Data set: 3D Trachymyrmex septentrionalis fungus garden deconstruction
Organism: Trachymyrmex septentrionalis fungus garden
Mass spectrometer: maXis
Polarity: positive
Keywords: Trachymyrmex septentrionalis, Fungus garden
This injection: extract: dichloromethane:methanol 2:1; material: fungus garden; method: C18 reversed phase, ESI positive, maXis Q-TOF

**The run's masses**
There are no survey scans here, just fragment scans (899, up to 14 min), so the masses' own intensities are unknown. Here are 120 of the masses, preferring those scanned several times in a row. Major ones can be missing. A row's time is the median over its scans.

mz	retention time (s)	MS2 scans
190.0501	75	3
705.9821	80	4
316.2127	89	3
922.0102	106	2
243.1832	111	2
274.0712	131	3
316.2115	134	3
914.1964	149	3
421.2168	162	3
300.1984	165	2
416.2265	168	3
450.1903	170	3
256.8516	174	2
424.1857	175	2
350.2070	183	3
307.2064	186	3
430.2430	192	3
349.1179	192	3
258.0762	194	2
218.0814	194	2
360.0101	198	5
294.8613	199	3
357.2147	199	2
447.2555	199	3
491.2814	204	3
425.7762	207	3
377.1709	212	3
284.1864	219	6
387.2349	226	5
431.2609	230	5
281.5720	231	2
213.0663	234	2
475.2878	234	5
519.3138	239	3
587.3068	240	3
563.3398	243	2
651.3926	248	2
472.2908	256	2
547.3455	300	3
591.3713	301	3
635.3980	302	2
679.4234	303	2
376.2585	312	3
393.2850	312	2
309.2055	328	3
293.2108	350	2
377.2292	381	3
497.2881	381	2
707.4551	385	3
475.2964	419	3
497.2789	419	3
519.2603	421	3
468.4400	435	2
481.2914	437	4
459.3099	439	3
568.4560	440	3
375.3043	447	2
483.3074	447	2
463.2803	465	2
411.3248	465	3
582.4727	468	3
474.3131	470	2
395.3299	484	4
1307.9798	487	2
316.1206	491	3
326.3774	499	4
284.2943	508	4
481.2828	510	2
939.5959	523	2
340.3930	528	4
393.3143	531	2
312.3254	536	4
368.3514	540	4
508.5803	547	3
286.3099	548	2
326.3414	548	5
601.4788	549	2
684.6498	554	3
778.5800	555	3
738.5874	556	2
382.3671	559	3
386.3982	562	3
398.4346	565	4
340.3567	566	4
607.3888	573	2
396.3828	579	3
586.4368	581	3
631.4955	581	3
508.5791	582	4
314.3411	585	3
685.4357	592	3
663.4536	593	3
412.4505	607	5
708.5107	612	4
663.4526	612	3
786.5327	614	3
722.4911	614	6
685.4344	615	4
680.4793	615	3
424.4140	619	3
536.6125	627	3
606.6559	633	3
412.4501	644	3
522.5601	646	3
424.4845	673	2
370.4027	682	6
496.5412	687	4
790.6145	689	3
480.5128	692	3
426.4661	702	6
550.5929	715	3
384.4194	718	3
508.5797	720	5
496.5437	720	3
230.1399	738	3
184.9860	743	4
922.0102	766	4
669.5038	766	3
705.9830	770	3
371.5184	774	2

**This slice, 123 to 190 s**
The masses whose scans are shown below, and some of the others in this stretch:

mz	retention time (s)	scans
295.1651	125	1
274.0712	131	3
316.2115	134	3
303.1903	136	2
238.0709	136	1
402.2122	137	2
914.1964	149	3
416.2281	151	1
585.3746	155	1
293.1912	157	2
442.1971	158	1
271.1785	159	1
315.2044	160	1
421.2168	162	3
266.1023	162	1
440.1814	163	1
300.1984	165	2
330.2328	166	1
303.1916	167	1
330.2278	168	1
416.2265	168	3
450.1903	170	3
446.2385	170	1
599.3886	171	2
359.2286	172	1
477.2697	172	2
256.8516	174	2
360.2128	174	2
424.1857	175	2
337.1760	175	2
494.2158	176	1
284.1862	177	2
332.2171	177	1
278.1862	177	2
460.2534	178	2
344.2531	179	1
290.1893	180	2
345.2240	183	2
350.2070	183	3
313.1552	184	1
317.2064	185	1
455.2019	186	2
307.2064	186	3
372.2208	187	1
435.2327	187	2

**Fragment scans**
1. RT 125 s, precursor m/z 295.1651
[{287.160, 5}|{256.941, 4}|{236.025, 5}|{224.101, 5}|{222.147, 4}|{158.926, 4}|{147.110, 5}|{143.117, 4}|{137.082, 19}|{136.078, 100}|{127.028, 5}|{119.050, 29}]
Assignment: Composition C15H23N2O4+; not identified further. This scan alone may not settle the call. Some main peaks are unassigned, so the spectrum may be mixed.

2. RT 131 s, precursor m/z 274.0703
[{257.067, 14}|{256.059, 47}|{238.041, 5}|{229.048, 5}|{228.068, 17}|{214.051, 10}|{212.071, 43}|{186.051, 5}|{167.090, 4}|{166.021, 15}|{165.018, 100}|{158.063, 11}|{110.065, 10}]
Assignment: Tentative composition C14H12NO5+. This scan alone may not settle the call.
Candidates for C14H11NO5 [M+H]+, with the chance of each: 2-(4-amino-2-hydroxybenzoyl)-5-hydroxybenzoic acid, Nc1ccc(C(=O)c2ccc(O)cc2C(=O)O)c(O)c1 (0.13); other (0.87)

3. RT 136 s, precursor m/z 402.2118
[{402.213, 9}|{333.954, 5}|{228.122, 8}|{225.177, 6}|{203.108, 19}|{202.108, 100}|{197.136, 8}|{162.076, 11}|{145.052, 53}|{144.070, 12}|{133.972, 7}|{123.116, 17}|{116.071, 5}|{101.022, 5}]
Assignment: C20H28N5O4+; most likely C20H27N5O4 as [M+H]+. No structure assigned. This scan alone may not settle the call.

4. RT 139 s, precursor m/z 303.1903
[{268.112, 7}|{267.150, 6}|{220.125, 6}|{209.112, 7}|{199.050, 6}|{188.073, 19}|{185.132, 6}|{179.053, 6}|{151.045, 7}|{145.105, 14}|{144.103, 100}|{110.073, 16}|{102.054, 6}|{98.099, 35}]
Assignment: C14H27N2O5+; most likely C14H26N2O5 as [M+H]+. No structure assigned. Class: Carboxylic acids and derivatives. This scan alone may not settle the call.

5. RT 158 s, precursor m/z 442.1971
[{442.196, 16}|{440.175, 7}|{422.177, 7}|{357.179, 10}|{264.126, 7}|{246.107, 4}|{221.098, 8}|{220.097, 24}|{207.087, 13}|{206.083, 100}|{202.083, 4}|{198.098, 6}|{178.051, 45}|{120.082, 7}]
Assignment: Tentative composition C23H28N3O6+.

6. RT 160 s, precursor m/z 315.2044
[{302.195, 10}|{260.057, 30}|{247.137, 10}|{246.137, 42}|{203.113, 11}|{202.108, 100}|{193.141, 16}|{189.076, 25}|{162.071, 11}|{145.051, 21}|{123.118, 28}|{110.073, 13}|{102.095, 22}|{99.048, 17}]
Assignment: Small ions: 123.118 C9H15+.

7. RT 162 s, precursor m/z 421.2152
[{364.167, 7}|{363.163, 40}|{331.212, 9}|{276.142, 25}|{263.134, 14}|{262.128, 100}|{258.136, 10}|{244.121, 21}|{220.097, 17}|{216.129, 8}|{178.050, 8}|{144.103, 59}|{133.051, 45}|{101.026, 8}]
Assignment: Formula candidates: C22H33N2O4S+ 0.25.

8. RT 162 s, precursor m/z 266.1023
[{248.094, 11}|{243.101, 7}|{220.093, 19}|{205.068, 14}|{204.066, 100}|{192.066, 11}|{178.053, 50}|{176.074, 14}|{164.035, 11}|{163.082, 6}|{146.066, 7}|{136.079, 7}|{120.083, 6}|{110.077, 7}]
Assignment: C13H16NO5+; most likely C13H15NO5 as [M+H]+. No structure assigned. This scan alone may not settle the call.

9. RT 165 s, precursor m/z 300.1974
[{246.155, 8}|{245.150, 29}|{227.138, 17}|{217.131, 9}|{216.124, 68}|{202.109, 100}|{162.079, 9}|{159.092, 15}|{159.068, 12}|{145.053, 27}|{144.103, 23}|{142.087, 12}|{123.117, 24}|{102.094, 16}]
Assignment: Small ions: 144.103 C7H14NO2+, 142.087 C7H12NO2+, 123.117 C9H15+.

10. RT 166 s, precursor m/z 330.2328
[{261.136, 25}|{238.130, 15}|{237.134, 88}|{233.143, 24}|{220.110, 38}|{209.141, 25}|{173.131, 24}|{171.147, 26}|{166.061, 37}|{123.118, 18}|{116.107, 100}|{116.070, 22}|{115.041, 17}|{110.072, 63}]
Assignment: Small ions: 123.118 C9H15+, 116.070 C5H10NO2+.

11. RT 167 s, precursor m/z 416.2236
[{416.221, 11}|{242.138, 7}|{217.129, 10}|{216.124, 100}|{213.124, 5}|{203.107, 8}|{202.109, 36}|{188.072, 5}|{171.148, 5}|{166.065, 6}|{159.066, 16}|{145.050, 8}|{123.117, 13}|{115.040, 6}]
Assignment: Small ions: 123.117 C9H15+, 115.040 C5H7O3+.

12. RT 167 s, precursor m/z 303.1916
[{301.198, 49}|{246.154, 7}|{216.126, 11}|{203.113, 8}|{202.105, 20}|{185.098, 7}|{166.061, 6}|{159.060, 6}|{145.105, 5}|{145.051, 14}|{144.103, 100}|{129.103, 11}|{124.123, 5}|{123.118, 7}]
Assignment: C14H27N2O5+; most likely C14H26N2O5 as [M+H]+. No structure assigned. This scan alone may not settle the call.

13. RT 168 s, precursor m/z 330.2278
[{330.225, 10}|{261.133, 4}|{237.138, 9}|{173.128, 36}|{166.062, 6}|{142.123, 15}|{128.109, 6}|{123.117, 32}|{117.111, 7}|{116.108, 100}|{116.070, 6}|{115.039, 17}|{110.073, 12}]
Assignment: C17H32NO5+; most likely C17H31NO5 as [M+H]+. No structure assigned. This scan alone may not settle the call.

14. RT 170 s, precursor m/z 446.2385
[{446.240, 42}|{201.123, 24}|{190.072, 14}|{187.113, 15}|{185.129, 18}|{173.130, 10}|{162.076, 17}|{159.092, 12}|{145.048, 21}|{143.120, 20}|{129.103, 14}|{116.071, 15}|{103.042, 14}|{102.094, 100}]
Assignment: Small ions: 159.092 C10H11N2+, 116.071 C5H10NO2+.

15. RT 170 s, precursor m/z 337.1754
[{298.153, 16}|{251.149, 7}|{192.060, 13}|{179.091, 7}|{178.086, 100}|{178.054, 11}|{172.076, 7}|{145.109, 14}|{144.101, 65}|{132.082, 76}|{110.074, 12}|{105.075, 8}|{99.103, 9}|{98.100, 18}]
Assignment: C17H25N2O5+; most likely C17H24N2O5 as [M+H]+. No structure assigned.
Candidates for C17H24N2O5 [M+H]+, with the chance of each: CC(C)CC(NC(=O)C(Cc1ccccc1)NCC(=O)O)C(=O)O (0.44); other (0.56)

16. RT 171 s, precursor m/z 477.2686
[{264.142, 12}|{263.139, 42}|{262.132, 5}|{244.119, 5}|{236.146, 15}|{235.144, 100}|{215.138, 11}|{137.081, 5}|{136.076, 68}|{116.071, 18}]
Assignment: C24H37N4O6+; most likely C24H36N4O6 as [M+H]+. No structure assigned. Class: Carboxylic acids and derivatives.
Candidates for C24H36N4O6 [M+H]+, with the chance of each: CC(C)C(NC(=O)C(N)Cc1ccc(O)cc1)C(=O)NC(C(=O)N1CCCC1C(=O)O)C(C)C (in silico) (0.19); other (0.81)

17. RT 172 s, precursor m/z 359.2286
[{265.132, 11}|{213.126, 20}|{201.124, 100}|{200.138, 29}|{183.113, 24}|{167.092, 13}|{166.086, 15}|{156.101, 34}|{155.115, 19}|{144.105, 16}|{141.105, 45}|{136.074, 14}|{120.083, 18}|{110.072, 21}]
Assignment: Tentative composition C16H31N4O5+.
Candidates for C16H30N4O5 [M+H]+, with the chance of each: Leu-Asn-Ile, CCC(C)C(NC(=O)C(CC(N)=O)NC(=O)C(N)CC(C)C)C(=O)O (0.16); Leu-Asn-Leu, CC(C)CC(N)C(=O)NC(CC(N)=O)C(=O)NC(CC(C)C)C(=O)O (0.09); Ile-Asn-Leu, CCC(C)C(N)C(=O)NC(CC(N)=O)C(=O)NC(CC(C)C)C(=O)O (0.08); Ile-Asn-Ile, CCC(C)C(N)C(=O)NC(CC(N)=O)C(=O)NC(C(=O)O)C(C)CC (0.07); Asn-Leu-Leu, CC(C)CC(NC(=O)C(CC(C)C)NC(=O)C(N)CC(N)=O)C(=O)O (0.06); other (0.54)

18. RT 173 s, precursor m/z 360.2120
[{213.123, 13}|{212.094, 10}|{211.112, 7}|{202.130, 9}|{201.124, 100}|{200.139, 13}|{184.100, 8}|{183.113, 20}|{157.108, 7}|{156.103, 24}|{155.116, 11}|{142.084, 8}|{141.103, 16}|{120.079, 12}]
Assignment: C16H30N3O6+; most likely C16H29N3O6 as [M+H]+. No structure assigned.

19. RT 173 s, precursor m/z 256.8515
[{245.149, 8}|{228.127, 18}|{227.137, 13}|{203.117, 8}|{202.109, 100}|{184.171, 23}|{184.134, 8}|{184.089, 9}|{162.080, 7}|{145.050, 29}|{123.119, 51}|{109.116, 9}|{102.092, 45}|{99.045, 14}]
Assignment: Unassigned.

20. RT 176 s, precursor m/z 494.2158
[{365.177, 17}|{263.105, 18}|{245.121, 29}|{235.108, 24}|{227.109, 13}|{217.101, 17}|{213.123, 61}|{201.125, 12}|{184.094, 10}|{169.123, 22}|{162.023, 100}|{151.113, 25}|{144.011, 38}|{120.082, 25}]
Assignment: Tentative composition C20H36N3O9S+. This scan alone may not settle the call.

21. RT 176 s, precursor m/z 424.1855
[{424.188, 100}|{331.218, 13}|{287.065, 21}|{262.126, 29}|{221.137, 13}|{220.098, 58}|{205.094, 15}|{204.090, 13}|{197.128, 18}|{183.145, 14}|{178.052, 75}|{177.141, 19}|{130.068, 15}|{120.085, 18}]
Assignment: Tentative composition C23H26N3O5+. This scan alone may not settle the call.

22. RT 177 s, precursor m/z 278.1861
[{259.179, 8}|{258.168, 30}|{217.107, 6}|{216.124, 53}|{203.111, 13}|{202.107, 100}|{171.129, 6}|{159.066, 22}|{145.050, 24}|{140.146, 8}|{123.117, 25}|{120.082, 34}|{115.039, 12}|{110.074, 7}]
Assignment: Small ions: 123.117 C9H15+, 120.082 C8H10N+. Possible markers: 120.082 (phenylalanine immonium).

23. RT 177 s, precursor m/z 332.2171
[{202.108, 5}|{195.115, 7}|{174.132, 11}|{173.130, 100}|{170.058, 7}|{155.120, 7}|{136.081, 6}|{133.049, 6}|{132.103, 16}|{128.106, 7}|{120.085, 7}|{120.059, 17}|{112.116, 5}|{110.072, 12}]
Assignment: C15H30N3O5+; most likely C15H29N3O5 as [M+H]+. No structure assigned.
Candidates for C15H29N3O5 [M+H]+, with the chance of each: Ser-Ile-Ile, CCC(C)C(NC(=O)C(NC(=O)C(N)CO)C(C)CC)C(=O)O (0.18); Ser-Leu-Leu, CC(C)CC(NC(=O)C(CC(C)C)NC(=O)C(N)CO)C(=O)O (0.14); Thr-Val-Leu, CC(C)CC(NC(=O)C(NC(=O)C(N)C(C)O)C(C)C)C(=O)O (0.12); Ser-Ile-Leu, CCC(C)C(NC(=O)C(N)CO)C(=O)NC(CC(C)C)C(=O)O (0.08); Ser-Leu-Ile, CCC(C)C(NC(=O)C(CC(C)C)NC(=O)C(N)CO)C(=O)O (0.06); other (0.42)

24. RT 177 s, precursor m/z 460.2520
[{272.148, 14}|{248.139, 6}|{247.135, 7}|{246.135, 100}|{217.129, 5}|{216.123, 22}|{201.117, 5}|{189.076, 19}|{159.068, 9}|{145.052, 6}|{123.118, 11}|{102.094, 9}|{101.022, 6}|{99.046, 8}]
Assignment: C22H38NO9+; most likely C22H37NO9 as [M+H]+. No structure assigned.
Candidates for C22H37NO9 [M+H]+, with the chance of each: COC(=O)CCC(=O)OC1CC(C)(C)N(CCOC(=O)CCC(=O)OCCO)C(C)(C)C1 (in silico) (0.20); other (0.80)

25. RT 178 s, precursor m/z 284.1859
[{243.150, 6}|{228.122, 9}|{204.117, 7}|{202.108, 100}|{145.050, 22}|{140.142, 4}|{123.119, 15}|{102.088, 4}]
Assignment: Tentative composition C15H26NO4+. This scan alone may not settle the call.

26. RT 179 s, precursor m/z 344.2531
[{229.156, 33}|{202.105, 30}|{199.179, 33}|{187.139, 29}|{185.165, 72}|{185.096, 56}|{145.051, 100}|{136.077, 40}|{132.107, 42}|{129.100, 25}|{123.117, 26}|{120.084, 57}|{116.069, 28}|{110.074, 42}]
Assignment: Tentative composition C17H34N3O4+. This scan alone may not settle the call.

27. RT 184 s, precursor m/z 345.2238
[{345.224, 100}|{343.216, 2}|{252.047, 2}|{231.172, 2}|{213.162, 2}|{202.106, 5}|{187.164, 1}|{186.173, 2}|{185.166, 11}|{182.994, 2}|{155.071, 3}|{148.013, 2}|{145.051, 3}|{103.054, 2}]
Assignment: Small ions: 103.054 C8H7+.

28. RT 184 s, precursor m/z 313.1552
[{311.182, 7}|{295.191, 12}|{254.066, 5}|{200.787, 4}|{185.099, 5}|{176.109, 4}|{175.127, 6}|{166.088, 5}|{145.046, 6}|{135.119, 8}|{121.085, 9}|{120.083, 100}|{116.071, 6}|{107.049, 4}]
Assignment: Composition C18H21N2O3+; not identified further. This scan alone may not settle the call. Some main peaks are unassigned, so the spectrum may be mixed.

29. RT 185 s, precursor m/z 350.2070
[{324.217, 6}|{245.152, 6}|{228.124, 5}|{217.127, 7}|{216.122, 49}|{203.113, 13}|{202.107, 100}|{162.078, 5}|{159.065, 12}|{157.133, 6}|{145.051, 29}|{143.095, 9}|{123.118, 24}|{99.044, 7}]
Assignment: Formula candidates: C18H28N3O4+ 0.37. Small ions: 123.118 C9H15+.

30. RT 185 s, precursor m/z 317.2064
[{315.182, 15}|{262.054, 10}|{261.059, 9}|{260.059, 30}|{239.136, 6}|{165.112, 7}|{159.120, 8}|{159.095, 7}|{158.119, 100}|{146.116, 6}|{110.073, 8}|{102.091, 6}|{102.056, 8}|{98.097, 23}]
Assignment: Tentative composition C15H29N2O5+.

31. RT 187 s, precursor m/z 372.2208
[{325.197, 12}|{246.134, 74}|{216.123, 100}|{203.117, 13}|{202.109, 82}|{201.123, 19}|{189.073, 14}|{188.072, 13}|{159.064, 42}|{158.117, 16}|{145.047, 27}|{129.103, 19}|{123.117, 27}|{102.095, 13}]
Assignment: Small ions: 123.117 C9H15+.

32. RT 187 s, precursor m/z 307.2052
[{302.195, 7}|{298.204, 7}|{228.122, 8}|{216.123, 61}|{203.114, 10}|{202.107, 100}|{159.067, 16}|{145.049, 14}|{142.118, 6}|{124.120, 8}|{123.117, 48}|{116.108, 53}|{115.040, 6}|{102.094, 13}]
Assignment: Small ions: 123.117 C9H15+, 116.108 C6H14NO+.

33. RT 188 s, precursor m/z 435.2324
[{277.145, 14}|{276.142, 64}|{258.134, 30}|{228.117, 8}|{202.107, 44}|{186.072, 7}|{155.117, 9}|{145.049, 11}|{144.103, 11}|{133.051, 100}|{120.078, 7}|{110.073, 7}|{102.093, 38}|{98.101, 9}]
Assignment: Small ions: 144.103 C7H14NO2+, 102.093 C5H12NO+.

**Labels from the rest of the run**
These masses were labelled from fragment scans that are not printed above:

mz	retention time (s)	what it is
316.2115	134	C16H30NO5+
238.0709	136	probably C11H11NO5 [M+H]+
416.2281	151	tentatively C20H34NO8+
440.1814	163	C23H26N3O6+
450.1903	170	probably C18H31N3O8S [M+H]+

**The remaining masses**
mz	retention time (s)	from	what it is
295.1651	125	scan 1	probably C15H23N2O4+ (the spectrum may be mixed)
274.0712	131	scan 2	tentatively C14H12NO5+
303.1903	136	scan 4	probably C14H26N2O5 [M+H]+
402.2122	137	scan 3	probably C20H27N5O4 [M+H]+
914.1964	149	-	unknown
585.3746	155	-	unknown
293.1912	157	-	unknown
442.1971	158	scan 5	tentatively C23H28N3O6+
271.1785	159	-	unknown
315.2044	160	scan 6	unknown
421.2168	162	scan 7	unknown
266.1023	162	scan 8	probably C13H15NO5 [M+H]+
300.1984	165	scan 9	unknown
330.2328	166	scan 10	unknown
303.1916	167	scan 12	probably C14H26N2O5 [M+H]+
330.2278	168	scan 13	probably C17H31NO5 [M+H]+
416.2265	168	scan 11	unknown
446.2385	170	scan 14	unknown
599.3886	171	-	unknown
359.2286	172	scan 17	tentatively C16H31N4O5+
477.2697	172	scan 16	probably C24H36N4O6 [M+H]+
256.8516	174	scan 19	unknown
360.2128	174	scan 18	probably C16H29N3O6 [M+H]+
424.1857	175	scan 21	tentatively C23H26N3O5+
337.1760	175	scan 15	probably C17H24N2O5 [M+H]+
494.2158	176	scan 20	tentatively C20H36N3O9S+
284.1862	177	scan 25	tentatively C15H26NO4+
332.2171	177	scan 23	probably C15H29N3O5 [M+H]+
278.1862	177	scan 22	unknown
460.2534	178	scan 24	probably C22H37NO9 [M+H]+
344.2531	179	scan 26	tentatively C17H34N3O4+
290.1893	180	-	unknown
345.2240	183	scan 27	unknown
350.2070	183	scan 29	unknown
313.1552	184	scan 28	probably C18H21N2O3+ (the spectrum may be mixed)
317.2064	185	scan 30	tentatively C15H29N2O5+
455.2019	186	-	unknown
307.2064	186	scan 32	unknown
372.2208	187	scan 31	unknown
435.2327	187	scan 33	unknown